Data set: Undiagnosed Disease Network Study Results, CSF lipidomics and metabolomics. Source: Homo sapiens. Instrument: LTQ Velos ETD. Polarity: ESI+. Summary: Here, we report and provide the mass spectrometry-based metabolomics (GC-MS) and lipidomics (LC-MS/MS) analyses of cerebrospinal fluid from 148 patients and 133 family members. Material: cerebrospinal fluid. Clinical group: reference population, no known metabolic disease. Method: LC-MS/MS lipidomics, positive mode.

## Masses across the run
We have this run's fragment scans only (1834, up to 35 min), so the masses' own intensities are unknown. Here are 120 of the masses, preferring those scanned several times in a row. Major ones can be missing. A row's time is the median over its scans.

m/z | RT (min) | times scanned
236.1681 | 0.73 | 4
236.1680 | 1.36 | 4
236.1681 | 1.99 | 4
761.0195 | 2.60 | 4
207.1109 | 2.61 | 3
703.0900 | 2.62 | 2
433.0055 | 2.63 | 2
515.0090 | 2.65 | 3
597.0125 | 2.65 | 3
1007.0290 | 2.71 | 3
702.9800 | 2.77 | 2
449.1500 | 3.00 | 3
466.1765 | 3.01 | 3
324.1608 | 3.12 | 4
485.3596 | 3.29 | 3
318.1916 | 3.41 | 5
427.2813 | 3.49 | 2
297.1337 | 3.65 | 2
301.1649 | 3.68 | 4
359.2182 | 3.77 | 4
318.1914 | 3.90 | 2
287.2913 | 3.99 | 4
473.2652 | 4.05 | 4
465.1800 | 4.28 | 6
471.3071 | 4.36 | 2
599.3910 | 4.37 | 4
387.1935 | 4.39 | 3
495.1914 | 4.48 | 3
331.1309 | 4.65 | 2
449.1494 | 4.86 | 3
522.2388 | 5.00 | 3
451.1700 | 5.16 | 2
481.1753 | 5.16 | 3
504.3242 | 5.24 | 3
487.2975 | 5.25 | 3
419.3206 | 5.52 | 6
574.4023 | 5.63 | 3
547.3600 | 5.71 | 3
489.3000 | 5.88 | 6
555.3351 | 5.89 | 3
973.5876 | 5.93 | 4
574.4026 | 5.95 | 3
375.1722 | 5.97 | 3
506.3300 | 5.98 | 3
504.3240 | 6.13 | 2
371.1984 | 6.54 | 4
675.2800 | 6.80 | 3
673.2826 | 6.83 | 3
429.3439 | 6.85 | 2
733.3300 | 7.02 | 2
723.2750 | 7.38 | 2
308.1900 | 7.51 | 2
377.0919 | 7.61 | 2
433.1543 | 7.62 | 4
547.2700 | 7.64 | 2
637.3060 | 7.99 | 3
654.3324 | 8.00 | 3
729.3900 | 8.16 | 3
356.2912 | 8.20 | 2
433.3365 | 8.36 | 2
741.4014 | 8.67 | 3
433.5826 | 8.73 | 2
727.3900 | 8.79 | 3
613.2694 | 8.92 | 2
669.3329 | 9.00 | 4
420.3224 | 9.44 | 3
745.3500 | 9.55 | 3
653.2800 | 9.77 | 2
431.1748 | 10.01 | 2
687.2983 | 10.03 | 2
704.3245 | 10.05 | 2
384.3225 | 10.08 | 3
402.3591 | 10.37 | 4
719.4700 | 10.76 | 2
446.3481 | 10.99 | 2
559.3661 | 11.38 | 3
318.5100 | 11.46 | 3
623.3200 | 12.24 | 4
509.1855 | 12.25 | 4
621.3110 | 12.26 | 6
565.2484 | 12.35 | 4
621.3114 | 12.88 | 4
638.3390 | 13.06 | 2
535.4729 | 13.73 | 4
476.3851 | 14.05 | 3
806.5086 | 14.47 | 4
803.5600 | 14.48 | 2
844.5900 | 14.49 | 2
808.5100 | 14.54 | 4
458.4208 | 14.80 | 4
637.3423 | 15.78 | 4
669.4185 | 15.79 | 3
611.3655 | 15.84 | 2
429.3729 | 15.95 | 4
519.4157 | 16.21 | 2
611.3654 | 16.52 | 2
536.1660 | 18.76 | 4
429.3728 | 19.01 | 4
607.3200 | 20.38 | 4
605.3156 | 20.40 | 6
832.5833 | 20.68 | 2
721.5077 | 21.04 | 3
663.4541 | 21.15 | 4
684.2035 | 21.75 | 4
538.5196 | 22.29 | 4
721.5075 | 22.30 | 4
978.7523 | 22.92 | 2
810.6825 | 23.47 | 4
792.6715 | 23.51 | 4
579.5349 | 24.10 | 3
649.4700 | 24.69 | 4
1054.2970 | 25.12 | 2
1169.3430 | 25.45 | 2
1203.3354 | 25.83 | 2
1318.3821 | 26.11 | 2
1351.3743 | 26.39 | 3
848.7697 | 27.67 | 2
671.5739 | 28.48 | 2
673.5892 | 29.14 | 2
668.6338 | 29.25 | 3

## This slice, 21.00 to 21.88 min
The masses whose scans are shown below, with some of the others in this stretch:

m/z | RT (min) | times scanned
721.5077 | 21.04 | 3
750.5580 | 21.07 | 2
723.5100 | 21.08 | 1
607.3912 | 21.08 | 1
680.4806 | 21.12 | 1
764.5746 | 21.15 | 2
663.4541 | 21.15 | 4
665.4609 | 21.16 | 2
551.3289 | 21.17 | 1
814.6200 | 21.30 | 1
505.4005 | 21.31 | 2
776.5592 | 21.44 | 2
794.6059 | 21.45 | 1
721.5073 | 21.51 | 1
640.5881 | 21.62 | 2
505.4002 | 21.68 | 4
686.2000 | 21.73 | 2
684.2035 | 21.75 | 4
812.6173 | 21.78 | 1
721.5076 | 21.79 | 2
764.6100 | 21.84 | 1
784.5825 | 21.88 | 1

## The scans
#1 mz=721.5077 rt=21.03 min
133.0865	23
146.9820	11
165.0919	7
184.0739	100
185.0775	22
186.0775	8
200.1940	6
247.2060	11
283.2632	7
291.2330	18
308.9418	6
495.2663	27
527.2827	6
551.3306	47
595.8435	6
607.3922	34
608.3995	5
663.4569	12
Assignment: Small ions: 165.0919 C10H13O2+, 133.0865 C6H13O3+. Possible markers: 133.0865 (polyethylene glycol unit).

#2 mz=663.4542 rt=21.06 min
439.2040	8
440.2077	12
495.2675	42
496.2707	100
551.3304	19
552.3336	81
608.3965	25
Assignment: [M+H]+ of C42H63O4P, probably Tris(2,4-di-tert-butylphenyl)phosphate, CC(C)(C)c1ccc(OP(=O)(Oc2ccc(C(C)(C)C)cc2C(C)(C)C)Oc2ccc(C(C)(C)C)cc2C(C)(C)C)c(C(C)(C)C)c1.

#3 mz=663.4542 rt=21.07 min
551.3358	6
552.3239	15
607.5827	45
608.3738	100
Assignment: Ion formula C42H64O4P+; adduct and structure open. This scan alone may not settle the call. Much of the strong signal is not assigned to this ion.

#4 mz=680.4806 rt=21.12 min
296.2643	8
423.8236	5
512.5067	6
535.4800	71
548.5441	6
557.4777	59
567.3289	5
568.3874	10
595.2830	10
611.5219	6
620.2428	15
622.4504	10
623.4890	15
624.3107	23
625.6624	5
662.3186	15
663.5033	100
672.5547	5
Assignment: Ion formula probably C42H67NO4P+. Another ion of the same compound would help confirm this.

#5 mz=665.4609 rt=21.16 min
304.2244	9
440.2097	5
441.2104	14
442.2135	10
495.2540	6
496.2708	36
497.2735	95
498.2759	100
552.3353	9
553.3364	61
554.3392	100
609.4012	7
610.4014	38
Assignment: Ion formula probably C42H64O4P+. The selected precursor is its M+2 isotope peak.

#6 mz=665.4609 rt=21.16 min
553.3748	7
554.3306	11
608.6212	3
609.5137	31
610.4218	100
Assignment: Ion formula probably C42H64O4P+. The selected precursor is its M+2 isotope peak.

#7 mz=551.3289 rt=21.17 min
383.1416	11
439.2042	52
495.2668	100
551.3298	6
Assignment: Likely formula C34H47O4P ([M+H]+, ion C34H48O4P+).
Peak formulas, by exact mass:
- 551.3298 = precursor
- 495.2668 = C30H40O4P+ (C4H8 lost)
- 439.2042 = C26H32O4P+
- 383.1416 = C22H24O4P+
Candidates for C34H47O4P [M+H]+, with the chance of each:
- bis(2,4-ditert-butylphenyl) phenyl phosphate, CC(C)(C)c1ccc(OP(=O)(Oc2ccccc2)Oc2ccc(C(C)(C)C)cc2C(C)(C)C)c(C(C)(C)C)c1 28%
- CC(C)(C)c1ccc(OP(=O)(Oc2ccc(C(C)(C)C)cc2)Oc2ccc(C(C)(C)C)cc2C(C)(C)C)cc1 (in silico) 3%
- none of these 69%

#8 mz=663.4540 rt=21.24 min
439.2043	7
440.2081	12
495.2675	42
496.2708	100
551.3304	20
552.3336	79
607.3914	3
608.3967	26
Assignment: [M+H]+ of C42H63O4P, probably Tris(2,4-di-tert-butylphenyl)phosphate, CC(C)(C)c1ccc(OP(=O)(Oc2ccc(C(C)(C)C)cc2C(C)(C)C)Oc2ccc(C(C)(C)C)cc2C(C)(C)C)c(C(C)(C)C)c1.

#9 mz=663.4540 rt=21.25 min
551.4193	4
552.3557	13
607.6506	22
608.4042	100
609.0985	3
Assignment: Ion formula C42H64O4P+; adduct and structure open. This scan alone may not settle the call.

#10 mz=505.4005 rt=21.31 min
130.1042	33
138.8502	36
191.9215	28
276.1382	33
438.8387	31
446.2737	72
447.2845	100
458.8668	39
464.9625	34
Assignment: Ion formula probably C30H53N2O4+. This scan alone may not settle the call.

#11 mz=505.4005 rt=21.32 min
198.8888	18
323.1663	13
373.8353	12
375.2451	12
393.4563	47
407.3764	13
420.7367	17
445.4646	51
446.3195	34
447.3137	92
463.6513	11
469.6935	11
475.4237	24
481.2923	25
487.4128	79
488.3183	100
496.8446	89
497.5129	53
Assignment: Ion formula probably C30H53N2O4+. This scan alone may not settle the call. Much of the strong signal is not assigned to this ion.

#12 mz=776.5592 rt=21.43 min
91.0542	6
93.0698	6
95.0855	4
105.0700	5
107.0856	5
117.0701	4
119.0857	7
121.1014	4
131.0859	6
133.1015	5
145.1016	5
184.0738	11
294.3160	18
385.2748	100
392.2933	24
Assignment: Ion formula C45H79NO7P+; adduct and structure open. Likely class: Glycerophospholipids.
Peak formulas, by exact mass:
- 392.2933 = C20H43NO4P+
- 385.2748 = C25H37O3+
- 294.3160 = C20H40N+
- 184.0738 = C5H15NO4P+
- 145.1016 = C11H13+
- 133.1015 = C10H13+
- 131.0859 = C10H11+
- 119.0857 = C9H11+
- 107.0856 = C8H11+
- 105.0700 = C8H9+
- 95.0855 = C7H11+
- 93.0698 = C7H9+
- 91.0542 = C7H7+

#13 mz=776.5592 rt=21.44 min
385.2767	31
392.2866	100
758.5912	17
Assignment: Ion formula probably C45H79NO7P+. This scan alone may not settle the call.

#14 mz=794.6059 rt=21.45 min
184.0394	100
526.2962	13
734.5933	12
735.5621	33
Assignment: Ion formula probably C46H85NO7P+. This scan alone may not settle the call.
Peak formulas, by exact mass:
- 526.2962 = C27H45NO7P+
- 184.0394 = C11H6NO2+

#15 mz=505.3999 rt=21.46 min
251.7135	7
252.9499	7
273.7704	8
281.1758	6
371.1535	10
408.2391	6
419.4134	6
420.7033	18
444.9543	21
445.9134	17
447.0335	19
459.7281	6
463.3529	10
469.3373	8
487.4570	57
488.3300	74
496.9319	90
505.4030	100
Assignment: Ion formula probably C30H53N2O4+. This scan alone may not settle the call. Much of the strong signal is not assigned to this ion.

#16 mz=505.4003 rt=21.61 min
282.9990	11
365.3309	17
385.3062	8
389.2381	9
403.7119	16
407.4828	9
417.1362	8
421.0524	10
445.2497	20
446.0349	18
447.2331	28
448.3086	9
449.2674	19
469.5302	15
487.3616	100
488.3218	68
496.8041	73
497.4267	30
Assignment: Ion formula probably C30H53N2O4+. This scan alone may not settle the call.

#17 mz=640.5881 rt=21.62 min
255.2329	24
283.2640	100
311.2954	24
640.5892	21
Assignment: Ion formula probably C39H78NO5+.
Peak formulas, by exact mass:
- 640.5892 = precursor
- 311.2954 = C20H39O2+
- 283.2640 = C18H35O2+
- 255.2329 = C16H31O2+

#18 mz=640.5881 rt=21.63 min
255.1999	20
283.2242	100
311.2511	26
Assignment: Ion formula probably C39H78NO5+.

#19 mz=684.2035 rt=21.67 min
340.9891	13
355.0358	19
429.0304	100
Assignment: Likely siloxane background ion. This scan alone may not settle the call.

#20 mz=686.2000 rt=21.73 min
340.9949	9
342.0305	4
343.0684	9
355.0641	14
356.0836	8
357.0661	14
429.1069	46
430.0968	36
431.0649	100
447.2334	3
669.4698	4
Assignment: Likely siloxane background ion. This scan alone may not settle the call.

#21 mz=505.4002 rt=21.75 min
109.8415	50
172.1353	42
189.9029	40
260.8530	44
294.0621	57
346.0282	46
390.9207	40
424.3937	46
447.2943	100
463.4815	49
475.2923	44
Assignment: Ion formula probably C30H53N2O4+. This scan alone may not settle the call. Much of the strong signal is not assigned to this ion.

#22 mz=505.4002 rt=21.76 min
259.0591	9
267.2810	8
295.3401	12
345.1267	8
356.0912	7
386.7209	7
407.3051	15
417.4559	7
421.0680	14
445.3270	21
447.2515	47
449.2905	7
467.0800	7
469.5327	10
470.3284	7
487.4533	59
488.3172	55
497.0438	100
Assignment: Ion formula probably C30H53N2O4+. This scan alone may not settle the call. Much of the strong signal is not assigned to this ion.

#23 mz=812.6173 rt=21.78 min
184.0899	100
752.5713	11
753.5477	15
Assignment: Ion formula probably C46H87NO8P+. This scan alone may not settle the call.

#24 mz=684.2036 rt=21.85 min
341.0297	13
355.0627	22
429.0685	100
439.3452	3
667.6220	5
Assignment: Likely siloxane background ion. This scan alone may not settle the call.

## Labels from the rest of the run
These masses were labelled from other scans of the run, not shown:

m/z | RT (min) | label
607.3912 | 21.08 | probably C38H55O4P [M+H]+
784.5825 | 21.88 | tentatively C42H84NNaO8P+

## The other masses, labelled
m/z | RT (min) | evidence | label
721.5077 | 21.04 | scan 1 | not assigned
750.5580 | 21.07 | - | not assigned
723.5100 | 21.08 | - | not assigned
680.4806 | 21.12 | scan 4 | tentatively C42H67NO4P+
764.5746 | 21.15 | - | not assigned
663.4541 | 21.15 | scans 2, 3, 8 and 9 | likely Tris(2,4-di-tert-butylphenyl)phosphate, C42H63O4P [M+H]+, usually a lab contaminant
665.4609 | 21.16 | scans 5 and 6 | perhaps an isotope peak of C42H64O4P+
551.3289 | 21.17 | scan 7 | probably C34H47O4P [M+H]+
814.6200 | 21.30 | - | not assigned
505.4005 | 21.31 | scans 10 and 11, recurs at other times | tentatively C30H53N2O4+ (perhaps background, or a peak's tail)
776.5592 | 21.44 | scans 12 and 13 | C45H79NO7P+
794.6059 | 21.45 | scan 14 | tentatively C46H85NO7P+
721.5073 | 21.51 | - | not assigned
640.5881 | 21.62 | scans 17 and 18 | tentatively C39H78NO5+
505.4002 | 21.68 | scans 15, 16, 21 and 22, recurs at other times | tentatively C30H53N2O4+ (the spectrum may be mixed) (perhaps background, or a peak's tail)
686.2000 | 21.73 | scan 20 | probably a siloxane background ion
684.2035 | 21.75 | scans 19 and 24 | probably a siloxane background ion
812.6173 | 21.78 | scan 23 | tentatively C46H87NO8P+
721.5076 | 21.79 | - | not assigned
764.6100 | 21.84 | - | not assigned